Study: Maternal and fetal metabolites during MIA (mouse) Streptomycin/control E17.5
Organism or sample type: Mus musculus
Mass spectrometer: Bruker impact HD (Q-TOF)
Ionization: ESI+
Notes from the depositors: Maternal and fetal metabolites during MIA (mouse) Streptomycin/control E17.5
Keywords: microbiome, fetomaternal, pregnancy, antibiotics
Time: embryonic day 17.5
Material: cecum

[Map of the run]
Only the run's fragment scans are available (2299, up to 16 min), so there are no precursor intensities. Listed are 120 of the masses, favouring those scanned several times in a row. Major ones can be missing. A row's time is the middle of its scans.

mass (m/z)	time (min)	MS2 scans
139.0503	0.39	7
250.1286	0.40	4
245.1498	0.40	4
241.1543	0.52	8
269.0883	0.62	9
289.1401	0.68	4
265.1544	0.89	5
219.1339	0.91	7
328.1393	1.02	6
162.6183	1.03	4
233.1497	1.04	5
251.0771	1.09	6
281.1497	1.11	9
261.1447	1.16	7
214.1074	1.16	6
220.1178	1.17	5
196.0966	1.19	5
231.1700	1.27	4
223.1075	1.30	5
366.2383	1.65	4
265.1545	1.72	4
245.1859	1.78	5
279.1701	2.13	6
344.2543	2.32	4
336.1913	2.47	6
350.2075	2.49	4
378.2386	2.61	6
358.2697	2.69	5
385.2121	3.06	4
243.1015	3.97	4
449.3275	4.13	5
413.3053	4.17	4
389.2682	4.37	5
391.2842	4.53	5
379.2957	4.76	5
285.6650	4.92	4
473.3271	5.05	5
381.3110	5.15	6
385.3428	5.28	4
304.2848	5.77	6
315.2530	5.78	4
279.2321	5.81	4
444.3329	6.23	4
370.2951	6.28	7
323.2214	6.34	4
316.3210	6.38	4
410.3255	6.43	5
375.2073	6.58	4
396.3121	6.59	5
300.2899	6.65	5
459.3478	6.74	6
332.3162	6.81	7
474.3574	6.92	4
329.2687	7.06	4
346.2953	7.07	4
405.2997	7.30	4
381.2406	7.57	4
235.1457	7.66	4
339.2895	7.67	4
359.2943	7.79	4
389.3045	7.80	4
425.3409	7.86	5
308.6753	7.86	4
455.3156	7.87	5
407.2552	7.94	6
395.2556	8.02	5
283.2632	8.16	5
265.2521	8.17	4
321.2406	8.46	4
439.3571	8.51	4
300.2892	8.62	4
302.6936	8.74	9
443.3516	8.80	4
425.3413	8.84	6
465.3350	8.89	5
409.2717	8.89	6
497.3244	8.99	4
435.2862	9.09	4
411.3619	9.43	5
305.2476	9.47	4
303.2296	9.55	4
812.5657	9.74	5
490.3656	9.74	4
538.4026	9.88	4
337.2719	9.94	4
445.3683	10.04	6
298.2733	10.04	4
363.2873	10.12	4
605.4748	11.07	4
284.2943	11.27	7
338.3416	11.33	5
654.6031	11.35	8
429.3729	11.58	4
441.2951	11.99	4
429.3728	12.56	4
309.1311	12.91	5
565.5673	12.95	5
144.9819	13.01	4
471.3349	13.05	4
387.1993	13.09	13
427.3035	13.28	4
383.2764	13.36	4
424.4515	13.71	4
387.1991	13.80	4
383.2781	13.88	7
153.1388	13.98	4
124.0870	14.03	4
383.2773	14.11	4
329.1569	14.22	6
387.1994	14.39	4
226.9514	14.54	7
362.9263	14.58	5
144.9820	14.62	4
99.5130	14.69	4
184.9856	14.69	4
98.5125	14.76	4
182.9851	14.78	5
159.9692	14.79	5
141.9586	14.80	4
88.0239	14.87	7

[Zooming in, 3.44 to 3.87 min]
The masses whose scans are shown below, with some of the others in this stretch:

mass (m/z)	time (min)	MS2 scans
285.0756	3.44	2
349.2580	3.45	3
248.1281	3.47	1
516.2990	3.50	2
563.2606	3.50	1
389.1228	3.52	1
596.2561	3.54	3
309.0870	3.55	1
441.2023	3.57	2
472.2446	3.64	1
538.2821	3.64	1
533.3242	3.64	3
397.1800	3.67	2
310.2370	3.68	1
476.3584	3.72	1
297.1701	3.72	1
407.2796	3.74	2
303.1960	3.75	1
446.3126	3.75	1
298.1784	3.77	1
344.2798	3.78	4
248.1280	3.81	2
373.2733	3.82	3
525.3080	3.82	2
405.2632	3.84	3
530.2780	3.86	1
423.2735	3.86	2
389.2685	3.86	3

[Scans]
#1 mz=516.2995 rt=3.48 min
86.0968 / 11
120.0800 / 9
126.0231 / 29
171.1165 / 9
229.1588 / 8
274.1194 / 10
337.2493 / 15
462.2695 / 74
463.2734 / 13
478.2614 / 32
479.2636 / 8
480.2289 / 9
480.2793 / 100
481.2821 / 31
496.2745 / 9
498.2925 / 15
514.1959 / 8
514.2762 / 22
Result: [M+H]+ of C26H45NO7S; probably taurohyocholic acid, CC(CCC(=O)NCCS(=O)(=O)O)C1CCC2C3C(O)C(O)C4CC(O)CCC4(C)C3CCC12C or a near isomer.
Annotated peaks:
  m/z 86.0968 C5H12N+
  m/z 120.0800 C8H10N+
  m/z 126.0231 C2H8NO3S+
  m/z 171.1165 C13H15+
  m/z 229.1588 C16H21O+
  m/z 462.2695 C26H40NO4S+ (loss of 3 H2O)
  m/z 480.2793 C26H42NO5S+ (loss of 2 H2O)
  m/z 498.2925 C26H44NO6S+ (loss of H2O)
Ranked candidates for C26H45NO7S [M+H]+:
  0.12 taurohyocholic acid, CC(CCC(=O)NCCS(=O)(=O)O)C1CCC2C3C(O)C(O)C4CC(O)CCC4(C)C3CCC12C
  0.05 CC(CCC(=O)NCCS(=O)(=O)O)C1CCC2C3CC(O)C4CC(O)CCC4(C)C3CC(O)C12C
  0.03 CC(CCC(=O)NCCS(=O)(=O)O)C1CCC2C3(O)CCC4CC(O)CCC4(C)C3CC(O)C12C
  0.80 not listed

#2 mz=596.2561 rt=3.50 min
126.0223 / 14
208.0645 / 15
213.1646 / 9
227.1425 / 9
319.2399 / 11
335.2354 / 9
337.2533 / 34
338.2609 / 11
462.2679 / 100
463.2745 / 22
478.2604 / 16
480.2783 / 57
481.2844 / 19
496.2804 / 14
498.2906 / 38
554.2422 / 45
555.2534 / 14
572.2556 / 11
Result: Tentatively 3-Sulfocholyltaurine, CC(CCC(=O)NCCS(=O)(=O)O)C1CCC2C3C(O)CC4CC(OS(=O)(=O)O)CCC4(C)C3CC(O)C12C or a related isomer (C26H45NO10S2, [M+H]+). Class: Steroids and steroid derivatives.
Annotated peaks:
  m/z 126.0223 C2H8NO3S+
  m/z 208.0645 C7H14NO4S+
  m/z 213.1646 C16H21+
  m/z 227.1425 C16H19O+
  m/z 319.2399 C24H31+
  m/z 335.2354 C24H31O+
  m/z 463.2745 C23H43O7S+
  m/z 496.2804 C23H46NO6S2+ (loss of C3O4)
  m/z 498.2906 C26H44NO6S+ (loss of H2O4S)
  m/z 554.2422 C24H44NO9S2+ (loss of C2H2O)
Ranked candidates for C26H45NO10S2 [M+H]+:
  0.19 3-Sulfocholyltaurine, CC(CCC(=O)NCCS(=O)(=O)O)C1CCC2C3C(O)CC4CC(OS(=O)(=O)O)CCC4(C)C3CC(O)C12C
  0.81 not listed

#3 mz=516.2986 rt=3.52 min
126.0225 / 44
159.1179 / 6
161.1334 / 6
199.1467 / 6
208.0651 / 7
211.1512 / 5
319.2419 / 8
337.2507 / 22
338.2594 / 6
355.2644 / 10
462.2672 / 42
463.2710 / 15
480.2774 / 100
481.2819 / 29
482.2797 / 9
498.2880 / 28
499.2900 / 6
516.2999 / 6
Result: taurohyocholic acid, CC(CCC(=O)NCCS(=O)(=O)O)C1CCC2C3C(O)C(O)C4CC(O)CCC4(C)C3CCC12C or a close isomer (C26H45NO7S, [M+H]+).
Annotated peaks:
  m/z 126.0225 C2H8NO3S+
  m/z 159.1179 C12H15+
  m/z 161.1334 C12H17+
  m/z 199.1467 C15H19+
  m/z 208.0651 C7H14NO4S+
  m/z 211.1512 C13H23S+
  m/z 319.2419 C24H31+
  m/z 337.2507 C24H33O+
  m/z 462.2672 C26H40NO4S+ (loss of 3 H2O)
  m/z 480.2774 C26H42NO5S+ (loss of 2 H2O)
  m/z 498.2880 C26H44NO6S+ (loss of H2O)
  m/z 516.2999 C26H46NO7S+ (precursor)
Ranked candidates for C26H45NO7S [M+H]+:
  0.28 taurohyocholic acid, CC(CCC(=O)NCCS(=O)(=O)O)C1CCC2C3C(O)C(O)C4CC(O)CCC4(C)C3CCC12C
  0.07 CC(CCC(=O)NCCS(=O)(=O)O)C1CCC2C3CC(O)C4CC(O)CCC4(C)C3CC(O)C12C
  0.05 CC(CCC(=O)NCCS(=O)(=O)O)C1CCC2C3(O)CCC4CC(O)CCC4(C)C3CC(O)C12C
  0.60 not listed

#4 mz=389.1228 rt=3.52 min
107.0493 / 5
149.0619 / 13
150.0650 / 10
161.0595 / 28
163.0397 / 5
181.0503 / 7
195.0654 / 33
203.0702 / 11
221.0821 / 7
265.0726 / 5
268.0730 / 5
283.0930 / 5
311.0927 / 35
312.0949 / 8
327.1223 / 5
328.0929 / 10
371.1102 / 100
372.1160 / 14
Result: Likely formula C20H20O8 ([M+H]+, ion C20H21O8+).
Annotated peaks:
  m/z 107.0493 C7H7O+
  m/z 161.0595 C10H9O2+
  m/z 163.0397 C9H7O3+
  m/z 181.0503 C9H9O4+
  m/z 195.0654 C10H11O4+
  m/z 203.0702 C12H11O3+
  m/z 221.0821 C12H13O4+
  m/z 265.0726 C13H13O6+
  m/z 311.0927 C18H15O5+ (loss of C2H6O3)
  m/z 327.1223 C19H19O5+ (loss of CH2O3)
  m/z 371.1102 C20H19O7+ (loss of H2O)

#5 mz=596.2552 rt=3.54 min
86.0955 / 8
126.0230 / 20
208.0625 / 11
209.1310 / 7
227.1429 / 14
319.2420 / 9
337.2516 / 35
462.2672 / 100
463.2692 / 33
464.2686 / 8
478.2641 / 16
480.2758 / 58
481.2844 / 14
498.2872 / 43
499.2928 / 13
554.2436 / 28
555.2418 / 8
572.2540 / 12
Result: Tentatively 3-Sulfocholyltaurine, CC(CCC(=O)NCCS(=O)(=O)O)C1CCC2C3C(O)CC4CC(OS(=O)(=O)O)CCC4(C)C3CC(O)C12C or a related isomer (C26H45NO10S2, [M+H]+). Class: Steroids and steroid derivatives.
Annotated peaks:
  m/z 86.0955 C5H12N+
  m/z 126.0230 C2H8NO3S+
  m/z 208.0625 C7H14NO4S+
  m/z 209.1310 C16H17+
  m/z 227.1429 C16H19O+
  m/z 319.2420 C24H31+
  m/z 337.2516 C24H33O+
  m/z 464.2686 C22H42NO7S+
  m/z 481.2844 C23H45O8S+
  m/z 498.2872 C26H44NO6S+ (loss of H2O4S)
  m/z 554.2436 C24H44NO9S2+ (loss of C2H2O)
Ranked candidates for C26H45NO10S2 [M+H]+:
  0.22 3-Sulfocholyltaurine, CC(CCC(=O)NCCS(=O)(=O)O)C1CCC2C3C(O)CC4CC(OS(=O)(=O)O)CCC4(C)C3CC(O)C12C
  0.07 CC(CCC(=O)NCCS(=O)(=O)O)C1CCC2C3C(OS(=O)(=O)O)CC4CC(O)CCC4(C)C3CC(O)C12C
  0.03 CC(CCC(=O)NCCS(=O)(=O)O)C1CCC2C3C(OS(=O)(=O)O)C(O)C4CC(O)CCC4(C)C3CCC12C
  0.68 not listed

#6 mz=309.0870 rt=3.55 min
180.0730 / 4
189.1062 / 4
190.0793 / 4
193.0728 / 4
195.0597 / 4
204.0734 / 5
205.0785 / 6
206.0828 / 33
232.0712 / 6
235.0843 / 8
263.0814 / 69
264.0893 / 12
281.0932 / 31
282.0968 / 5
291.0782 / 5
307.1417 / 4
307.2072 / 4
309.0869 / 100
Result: Tentatively Flazin, O=C(O)c1cc2c([nH]c3ccccc32)c(-c2ccc(CO)o2)n1 or a related isomer (C17H12N2O4, [M+H]+).
Annotated peaks:
  m/z 263.0814 C16H11N2O2+ (loss of CH2O2)
  m/z 281.0932 C16H13N2O3+ (loss of CO)
  m/z 291.0782 C17H11N2O3+ (loss of H2O)
  m/z 309.0869 C17H13N2O4+ (precursor)
Ranked candidates for C17H12N2O4 [M+H]+:
  0.45 Flazin, O=C(O)c1cc2c([nH]c3ccccc32)c(-c2ccc(CO)o2)n1
  0.55 not listed

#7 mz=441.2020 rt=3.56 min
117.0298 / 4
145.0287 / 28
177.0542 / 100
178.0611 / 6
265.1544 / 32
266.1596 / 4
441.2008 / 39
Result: Formula C24H28N2O6, ion [M+H]+. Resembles Diferuloyl putrescine (COc1cc(C=CC(=O)NCCCCNC(=O)C=Cc2ccc(O)c(OC)c2)ccc1O) but not peak for peak; possibly an isomer.
Annotated peaks:
  m/z 117.0298 C3H5N2O3+
  m/z 145.0287 C9H5O2+
  m/z 177.0542 C10H9O3+
  m/z 265.1544 C14H21N2O3+
  m/z 441.2008 C24H29N2O6+ (precursor)

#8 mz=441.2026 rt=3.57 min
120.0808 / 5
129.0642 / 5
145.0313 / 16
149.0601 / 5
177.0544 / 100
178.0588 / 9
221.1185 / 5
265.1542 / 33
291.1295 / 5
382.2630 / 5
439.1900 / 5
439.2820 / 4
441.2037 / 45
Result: Tentatively Diferuloyl putrescine, COc1cc(C=CC(=O)NCCCCNC(=O)C=Cc2ccc(O)c(OC)c2)ccc1O (C24H28N2O6, [M+H]+).
Annotated peaks:
  m/z 120.0808 C8H10N+
  m/z 149.0601 C9H9O2+
  m/z 177.0544 C10H9O3+
  m/z 221.1185 C13H17O3+
  m/z 265.1542 C14H21N2O3+
  m/z 441.2037 C24H29N2O6+ (precursor)
Ranked candidates for C24H28N2O6 [M+H]+:
  0.50 Diferuloyl putrescine, COc1cc(C=CC(=O)NCCCCNC(=O)C=Cc2ccc(O)c(OC)c2)ccc1O
  0.07 COc1cc(C=CC(=O)N(CCCCN)C(=O)C=Cc2ccc(O)c(OC)c2)ccc1O
  0.05 COc1cc(C=CC(=O)NCCC(O)CCNC(=O)C=Cc2ccc(O)cc2)ccc1O
  0.38 not listed

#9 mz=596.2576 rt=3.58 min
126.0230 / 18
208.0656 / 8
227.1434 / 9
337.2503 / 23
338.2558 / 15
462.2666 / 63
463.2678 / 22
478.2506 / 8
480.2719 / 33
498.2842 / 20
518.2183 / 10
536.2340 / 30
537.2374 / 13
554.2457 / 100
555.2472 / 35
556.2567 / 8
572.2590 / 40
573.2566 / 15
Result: Likely formula C26H45NO10S2 ([M+H]+, ion C26H46NO10S2+). Class: Steroids and steroid derivatives.
Annotated peaks:
  m/z 126.0230 C2H8NO3S+
  m/z 208.0656 C7H14NO4S+
  m/z 227.1434 C16H19O+
  m/z 337.2503 C24H33O+
  m/z 338.2558 C16H36NO6+
  m/z 462.2666 C22H40NO9+
  m/z 478.2506 C22H40NO8S+
  m/z 536.2340 C24H42NO8S2+ (loss of C2H4O2)
  m/z 554.2457 C24H44NO9S2+ (loss of C2H2O)
Ranked candidates for C26H45NO10S2 [M+H]+:
  0.45 3-Sulfocholyltaurine, CC(CCC(=O)NCCS(=O)(=O)O)C1CCC2C3C(O)CC4CC(OS(=O)(=O)O)CCC4(C)C3CC(O)C12C
  0.07 CC(CCC(=O)NCCS(=O)(=O)O)C1CCC2C3C(OS(=O)(=O)O)CC4CC(O)CCC4(C)C3CC(O)C12C
  0.48 not listed

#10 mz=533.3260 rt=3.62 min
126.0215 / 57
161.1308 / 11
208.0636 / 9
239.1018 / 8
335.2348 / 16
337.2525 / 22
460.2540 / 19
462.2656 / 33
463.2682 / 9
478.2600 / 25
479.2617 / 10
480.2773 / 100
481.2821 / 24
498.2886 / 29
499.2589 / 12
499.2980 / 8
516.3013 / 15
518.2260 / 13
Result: Tentatively taurohyocholic acid, CC(CCC(=O)NCCS(=O)(=O)O)C1CCC2C3C(O)C(O)C4CC(O)CCC4(C)C3CCC12C or a related isomer (C26H45NO7S, [M+NH4]+). Class: Steroids and steroid derivatives.
Annotated peaks:
  m/z 126.0215 C2H8NO3S+
  m/z 208.0636 C7H14NO4S+
  m/z 239.1018 C11H15N2O4+
  m/z 462.2656 C26H40NO4S+
  m/z 480.2773 C26H42NO5S+ (loss of 2 H2O + NH3)
  m/z 498.2886 C26H44NO6S+ (loss of H2O + NH3)
  m/z 516.3013 C26H46NO7S+ (loss of NH3)

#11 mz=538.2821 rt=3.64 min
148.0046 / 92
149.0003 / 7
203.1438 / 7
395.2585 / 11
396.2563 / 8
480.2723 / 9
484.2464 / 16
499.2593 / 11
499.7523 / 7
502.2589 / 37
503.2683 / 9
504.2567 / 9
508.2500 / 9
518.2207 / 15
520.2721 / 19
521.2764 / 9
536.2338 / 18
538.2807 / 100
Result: Elutes with scan 10, and together they fit one molecule, C26H45NO7S, as [M+NH4]+ there and [M+Na]+ here. From this scan alone: [M+Na]+ of C26H45NO7S; probably Taurocholic acid, CC(CCC(=O)NCCS(=O)(=O)O)C1CCC2C3C(O)CC4CC(O)CCC4(C)C3CC(O)C12C or a near isomer.
Annotated peaks:
  m/z 148.0046 C2H7NNaO3S+
  m/z 203.1438 C14H19O+
  m/z 480.2723 C24H43NNaO5S+ (loss of C2H2O2)
  m/z 520.2721 C26H43NNaO6S+ (loss of H2O)
  m/z 538.2807 C26H45NNaO7S+ (precursor)

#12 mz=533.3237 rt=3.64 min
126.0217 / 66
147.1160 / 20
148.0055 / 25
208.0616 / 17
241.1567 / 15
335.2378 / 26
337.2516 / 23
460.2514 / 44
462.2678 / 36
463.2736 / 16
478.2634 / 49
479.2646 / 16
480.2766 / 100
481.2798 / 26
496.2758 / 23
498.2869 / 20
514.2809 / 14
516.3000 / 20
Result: Appears at about the same time as scan 11, and together they fit one molecule, C26H45NO7S, as [M+Na]+ there and [M+NH4]+ here. Tentatively Taurocholic acid, CC(CCC(=O)NCCS(=O)(=O)O)C1CCC2C3C(O)CC4CC(O)CCC4(C)C3CC(O)C12C or a related isomer (C26H45NO7S, [M+NH4]+).
Annotated peaks:
  m/z 126.0217 C2H8NO3S+
  m/z 147.1160 C11H15+
  m/z 148.0055 C4H6NO3S+
  m/z 208.0616 C10H10NO4+
  m/z 241.1567 C12H21N2O3+
  m/z 462.2678 C26H40NO4S+
  m/z 480.2766 C26H42NO5S+ (loss of 2 H2O + NH3)
  m/z 498.2869 C26H44NO6S+ (loss of H2O + NH3)
  m/z 516.3000 C26H46NO7S+ (loss of NH3)

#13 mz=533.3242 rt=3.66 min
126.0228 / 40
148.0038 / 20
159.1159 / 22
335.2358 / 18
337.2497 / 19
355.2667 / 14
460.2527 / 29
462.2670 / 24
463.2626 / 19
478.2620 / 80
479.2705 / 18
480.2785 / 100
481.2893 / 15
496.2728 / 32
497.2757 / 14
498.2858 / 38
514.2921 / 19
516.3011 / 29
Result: Comes out with scan 11, and together they fit one molecule, C26H45NO7S, as [M+Na]+ there and [M+NH4]+ here. Tentatively Taurocholic acid, CC(CCC(=O)NCCS(=O)(=O)O)C1CCC2C3C(O)CC4CC(O)CCC4(C)C3CC(O)C12C or a related isomer (C26H45NO7S, [M+NH4]+).
Annotated peaks:
  m/z 126.0228 C2H8NO3S+
  m/z 159.1159 C12H15+
  m/z 355.2667 C21H39O2S+
  m/z 462.2670 C26H40NO4S+
  m/z 463.2626 C25H39N2O4S+
  m/z 480.2785 C26H42NO5S+ (loss of 2 H2O + NH3)
  m/z 498.2858 C26H44NO6S+ (loss of H2O + NH3)
  m/z 516.3011 C26H46NO7S+ (loss of NH3)

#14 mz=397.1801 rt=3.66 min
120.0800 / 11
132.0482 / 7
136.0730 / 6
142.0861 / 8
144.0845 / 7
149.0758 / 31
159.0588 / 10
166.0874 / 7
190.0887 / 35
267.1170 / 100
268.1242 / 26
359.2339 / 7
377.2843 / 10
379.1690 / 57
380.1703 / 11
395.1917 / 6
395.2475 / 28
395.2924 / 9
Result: Likely formula C19H28N2O5S ([M+H]+, ion C19H29N2O5S+).
Annotated peaks:
  m/z 120.0800 C8H10N+
  m/z 132.0482 C5H10NOS+
  m/z 142.0861 C7H12NO2+
  m/z 144.0845 C7H14NS+
  m/z 159.0588 C6H11N2OS+
  m/z 166.0874 C9H12NO2+
  m/z 190.0887 C8H16NO2S+
  m/z 267.1170 C13H19N2O2S+
  m/z 379.1690 C19H27N2O4S+ (loss of H2O)
Ranked candidates for C19H28N2O5S [M+H]+:
  0.22 CC(C)(CO)C(O)C(=O)NCCC(=O)NCCSC(=O)Cc1ccccc1 (in silico)
  0.78 not listed

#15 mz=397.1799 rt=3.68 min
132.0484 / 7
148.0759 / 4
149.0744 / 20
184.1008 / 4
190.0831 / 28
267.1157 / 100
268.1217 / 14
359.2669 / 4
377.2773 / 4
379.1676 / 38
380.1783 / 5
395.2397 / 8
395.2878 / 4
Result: Likely formula C19H28N2O5S ([M+H]+, ion C19H29N2O5S+).
Annotated peaks:
  m/z 132.0484 C5H10NOS+
  m/z 148.0759 C9H10NO+
  m/z 149.0744 C5H13N2OS+
  m/z 267.1157 C13H19N2O2S+
  m/z 379.1676 C19H27N2O4S+ (loss of H2O)
Ranked candidates for C19H28N2O5S [M+H]+:
  0.22 CC(C)(CO)C(O)C(=O)NCCC(=O)NCCSC(=O)Cc1ccccc1 (in silico)
  0.78 not listed

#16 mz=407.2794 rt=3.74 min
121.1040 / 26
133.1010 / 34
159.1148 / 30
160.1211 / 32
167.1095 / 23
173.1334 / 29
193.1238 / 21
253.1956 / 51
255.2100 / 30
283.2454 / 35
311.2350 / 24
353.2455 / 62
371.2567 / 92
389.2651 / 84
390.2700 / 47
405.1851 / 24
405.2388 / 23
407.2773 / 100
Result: Likely formula C24H38O5 ([M+H]+, ion C24H39O5+).

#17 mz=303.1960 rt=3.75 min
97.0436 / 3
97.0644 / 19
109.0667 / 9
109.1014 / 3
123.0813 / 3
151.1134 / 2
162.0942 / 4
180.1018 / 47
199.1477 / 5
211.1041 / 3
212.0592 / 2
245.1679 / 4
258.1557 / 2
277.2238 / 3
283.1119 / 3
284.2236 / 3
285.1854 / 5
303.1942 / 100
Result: Likely formula C19H26O3 ([M+H]+, ion C19H27O3+).

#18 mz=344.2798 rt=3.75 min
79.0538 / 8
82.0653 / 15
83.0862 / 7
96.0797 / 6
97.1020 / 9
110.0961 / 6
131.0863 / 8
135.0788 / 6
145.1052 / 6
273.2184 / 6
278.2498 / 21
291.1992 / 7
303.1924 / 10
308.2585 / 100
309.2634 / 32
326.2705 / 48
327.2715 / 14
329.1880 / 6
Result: The ion is C19H38NO4+.
Annotated peaks:
  m/z 79.0538 C6H7+
  m/z 82.0653 C5H8N+
  m/z 83.0862 C6H11+
  m/z 96.0797 C6H10N+
  m/z 97.1020 C7H13+
  m/z 110.0961 C7H12N+
  m/z 131.0863 C10H11+
  m/z 278.2498 C18H32NO+
  m/z 308.2585 C19H34NO2+ (loss of 2 H2O)
  m/z 326.2705 C19H36NO3+ (loss of H2O)

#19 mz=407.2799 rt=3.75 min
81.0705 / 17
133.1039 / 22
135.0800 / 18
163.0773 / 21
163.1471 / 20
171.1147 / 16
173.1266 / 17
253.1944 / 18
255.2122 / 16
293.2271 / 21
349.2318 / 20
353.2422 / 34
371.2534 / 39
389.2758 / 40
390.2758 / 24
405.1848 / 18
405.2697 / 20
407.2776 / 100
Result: Best ion formula, uncertain: C24H39O5+. Some main peaks are unassigned, so the spectrum may be mixed.

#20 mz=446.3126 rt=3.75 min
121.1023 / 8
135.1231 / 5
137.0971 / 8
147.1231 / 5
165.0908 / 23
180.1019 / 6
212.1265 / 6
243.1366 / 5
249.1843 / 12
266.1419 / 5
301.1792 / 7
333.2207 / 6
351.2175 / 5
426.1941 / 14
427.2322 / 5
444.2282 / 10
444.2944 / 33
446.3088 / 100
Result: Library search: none. No formula scored well. By mass alone: 147.1231 C5H15N4O+, 137.0971 C9H13O+, 121.1023 C9H13+.

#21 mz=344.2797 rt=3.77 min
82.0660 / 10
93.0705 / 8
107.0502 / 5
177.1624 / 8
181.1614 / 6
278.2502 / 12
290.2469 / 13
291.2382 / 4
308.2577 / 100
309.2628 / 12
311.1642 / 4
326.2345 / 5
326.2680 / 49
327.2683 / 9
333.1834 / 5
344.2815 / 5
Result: The ion is C19H38NO4+.
Annotated peaks:
  m/z 82.0660 C5H8N+
  m/z 93.0705 C7H9+
  m/z 107.0502 C7H7O+
  m/z 177.1624 C13H21+
  m/z 278.2502 C18H32NO+
  m/z 290.2469 C19H32NO+ (loss of 3 H2O)
  m/z 308.2577 C19H34NO2+ (loss of 2 H2O)
  m/z 326.2680 C19H36NO3+ (loss of H2O)
  m/z 344.2815 C19H38NO4+ (precursor)

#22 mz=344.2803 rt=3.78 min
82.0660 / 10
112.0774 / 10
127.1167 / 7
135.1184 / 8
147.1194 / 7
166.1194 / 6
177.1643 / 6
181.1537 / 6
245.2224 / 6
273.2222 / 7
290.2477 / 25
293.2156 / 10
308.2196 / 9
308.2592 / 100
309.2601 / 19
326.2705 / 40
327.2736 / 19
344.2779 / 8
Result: The ion is C19H38NO4+. This scan alone may not settle the call.
Annotated peaks:
  m/z 82.0660 C5H8N+
  m/z 177.1643 C13H21+
  m/z 273.2222 C19H29O+
  m/z 290.2477 C19H32NO+ (loss of 3 H2O)
  m/z 308.2592 C19H34NO2+ (loss of 2 H2O)
  m/z 326.2705 C19H36NO3+ (loss of H2O)
  m/z 344.2779 C19H38NO4+ (precursor)

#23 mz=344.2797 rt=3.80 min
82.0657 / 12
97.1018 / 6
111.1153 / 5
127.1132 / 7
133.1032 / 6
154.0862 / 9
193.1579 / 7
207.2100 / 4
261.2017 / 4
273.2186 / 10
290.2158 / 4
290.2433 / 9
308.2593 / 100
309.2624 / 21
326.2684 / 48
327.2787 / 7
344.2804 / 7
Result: The ion is C19H38NO4+.
Annotated peaks:
  m/z 82.0657 C5H8N+
  m/z 97.1018 C7H13+
  m/z 154.0862 C8H12NO2+
  m/z 207.2100 C15H27+
  m/z 308.2593 C19H34NO2+ (loss of 2 H2O)
  m/z 326.2684 C19H36NO3+ (loss of H2O)
  m/z 344.2804 C19H38NO4+ (precursor)

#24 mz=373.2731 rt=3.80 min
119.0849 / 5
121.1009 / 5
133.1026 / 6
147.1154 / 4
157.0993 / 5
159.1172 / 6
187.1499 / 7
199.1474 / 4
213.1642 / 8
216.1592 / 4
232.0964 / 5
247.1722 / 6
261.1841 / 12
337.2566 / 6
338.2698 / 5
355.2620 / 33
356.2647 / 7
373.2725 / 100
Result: The ion is C24H37O3+. Class: Steroids and steroid derivatives.
Annotated peaks:
  m/z 119.0849 C9H11+
  m/z 121.1009 C9H13+
  m/z 159.1172 C12H15+
  m/z 199.1474 C15H19+
  m/z 213.1642 C16H21+
  m/z 261.1841 C17H25O2+
  m/z 355.2620 C24H35O2+ (loss of H2O)
  m/z 373.2725 C24H37O3+ (precursor)

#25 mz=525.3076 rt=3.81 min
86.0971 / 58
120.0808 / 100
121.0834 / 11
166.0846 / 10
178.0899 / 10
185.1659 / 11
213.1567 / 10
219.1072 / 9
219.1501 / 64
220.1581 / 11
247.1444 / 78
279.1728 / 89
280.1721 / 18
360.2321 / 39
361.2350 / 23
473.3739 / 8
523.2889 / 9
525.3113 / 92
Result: Likely formula C29H40N4O5 ([M+H]+, ion C29H41N4O5+).
Annotated peaks:
  m/z 86.0971 C5H12N+
  m/z 120.0808 C8H10N+
  m/z 185.1659 C10H21N2O+
  m/z 219.1072 C7H15N4O4+
  m/z 219.1501 C13H19N2O+
  m/z 247.1444 C14H19N2O2+
  m/z 360.2321 C25H30NO+
  m/z 361.2350 C22H33O4+
  m/z 525.3113 C29H41N4O5+ (precursor)
Ranked candidates for C29H40N4O5 [M+H]+:
  0.18 CC(C)CC(NC(=O)C(NC(=O)C(N)Cc1ccccc1)C(C)C)C(=O)NC(Cc1ccccc1)C(=O)O (in silico)
  0.05 CCC(C)C(NC(=O)C(NC(=O)C(N)Cc1ccccc1)C(C)C)C(=O)NC(Cc1ccccc1)C(=O)O (in silico)
  0.77 not listed

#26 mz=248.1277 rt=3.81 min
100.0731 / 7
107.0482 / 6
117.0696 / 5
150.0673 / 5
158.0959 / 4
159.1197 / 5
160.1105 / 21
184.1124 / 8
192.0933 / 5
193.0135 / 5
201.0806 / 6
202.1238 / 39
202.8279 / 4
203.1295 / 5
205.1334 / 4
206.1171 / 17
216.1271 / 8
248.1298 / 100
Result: Likely formula C14H17NO3 ([M+H]+, ion C14H18NO3+).
Annotated peaks:
  m/z 107.0482 C7H7O+
  m/z 117.0696 C9H9+
  m/z 158.0959 C11H12N+ (loss of C3H6O3)
  m/z 184.1124 C13H14N+ (loss of CH2O2 + H2O)
  m/z 202.1238 C13H16NO+ (loss of CH2O2)
  m/z 206.1171 C12H16NO2+ (loss of C2H2O)
  m/z 248.1298 C14H18NO3+ (precursor)

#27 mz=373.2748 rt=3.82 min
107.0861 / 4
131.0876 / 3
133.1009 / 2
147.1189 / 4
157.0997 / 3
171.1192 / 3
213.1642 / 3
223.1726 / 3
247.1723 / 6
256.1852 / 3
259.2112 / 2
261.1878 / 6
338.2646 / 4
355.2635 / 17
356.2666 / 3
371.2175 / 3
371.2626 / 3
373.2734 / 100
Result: The ion is C24H37O3+.

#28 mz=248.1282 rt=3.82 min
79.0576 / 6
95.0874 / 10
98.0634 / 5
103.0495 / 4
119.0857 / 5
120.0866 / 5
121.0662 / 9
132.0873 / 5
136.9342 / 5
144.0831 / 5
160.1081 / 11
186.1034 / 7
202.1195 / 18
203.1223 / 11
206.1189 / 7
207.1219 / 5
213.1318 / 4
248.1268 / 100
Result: Likely formula C14H17NO3 ([M+H]+, ion C14H18NO3+).

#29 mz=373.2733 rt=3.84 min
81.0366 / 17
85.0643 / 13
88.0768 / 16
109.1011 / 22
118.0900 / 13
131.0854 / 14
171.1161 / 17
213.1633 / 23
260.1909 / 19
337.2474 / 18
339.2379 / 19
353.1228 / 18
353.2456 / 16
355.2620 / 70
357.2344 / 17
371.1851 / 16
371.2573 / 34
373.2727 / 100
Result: Best ion formula, uncertain: C24H37O3+.

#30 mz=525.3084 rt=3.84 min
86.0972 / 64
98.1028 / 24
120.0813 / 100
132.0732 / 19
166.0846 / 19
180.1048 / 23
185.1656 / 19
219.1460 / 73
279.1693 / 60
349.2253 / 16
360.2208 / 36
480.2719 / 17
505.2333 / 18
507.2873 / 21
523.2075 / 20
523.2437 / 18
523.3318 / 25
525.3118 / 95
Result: Best ion formula, uncertain: C29H41N4O5+.
Annotated peaks:
  m/z 86.0972 C5H12N+
  m/z 120.0813 C8H10N+
  m/z 185.1656 C10H21N2O+
  m/z 219.1460 C8H19N4O3+
  m/z 279.1693 C15H23N2O3+
  m/z 525.3118 C29H41N4O5+ (precursor)

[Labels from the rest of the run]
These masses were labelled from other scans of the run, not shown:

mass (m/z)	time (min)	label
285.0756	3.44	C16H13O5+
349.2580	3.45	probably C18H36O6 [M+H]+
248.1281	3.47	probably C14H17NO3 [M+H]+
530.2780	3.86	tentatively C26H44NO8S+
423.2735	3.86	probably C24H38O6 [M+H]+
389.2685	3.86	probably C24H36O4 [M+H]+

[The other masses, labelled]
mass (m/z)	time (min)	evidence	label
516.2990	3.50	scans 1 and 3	likely taurohyocholic acid or an isomer, C26H45NO7S [M+H]+
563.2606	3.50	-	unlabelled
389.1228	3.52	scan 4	probably C20H20O8 [M+H]+
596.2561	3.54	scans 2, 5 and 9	tentatively 3-Sulfocholyltaurine or an isomer, C26H45NO10S2 [M+H]+
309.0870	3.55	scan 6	tentatively Flazin or an isomer, C17H12N2O4 [M+H]+
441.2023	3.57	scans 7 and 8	tentatively Diferuloyl putrescine or an isomer, C24H28N2O6 [M+H]+
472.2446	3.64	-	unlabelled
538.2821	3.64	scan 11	likely Taurocholic acid or an isomer, C26H45NO7S [M+Na]+
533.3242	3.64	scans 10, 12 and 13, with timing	tentatively taurohyocholic acid or an isomer, C26H45NO7S [M+NH4]+, though it may just be [M+NH4]+ of the molecule that gives 538.2821 (likely Taurocholic acid or an isomer)
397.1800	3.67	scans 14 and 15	probably C19H28N2O5S [M+H]+
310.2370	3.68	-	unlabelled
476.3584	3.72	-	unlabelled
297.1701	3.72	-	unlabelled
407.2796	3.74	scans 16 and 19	probably C24H38O5 [M+H]+
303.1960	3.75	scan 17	probably C19H26O3 [M+H]+
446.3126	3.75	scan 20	unlabelled
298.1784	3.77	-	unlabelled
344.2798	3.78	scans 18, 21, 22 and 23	C19H38NO4+
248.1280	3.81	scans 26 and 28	probably C14H17NO3 [M+H]+
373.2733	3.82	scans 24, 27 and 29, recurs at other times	C24H37O3+ (perhaps background, or a peak's tail)
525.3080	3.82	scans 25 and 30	probably C29H40N4O5 [M+H]+
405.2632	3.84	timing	probably [M+H-H2O]+ of the molecule that gives 423.2735 (C24H38O6)

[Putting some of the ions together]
- At 3.86 min, 2 masses probably come from one molecule, C24H38O6: 423.2735 [M+H]+ and 405.2632 [M+H-H2O]+.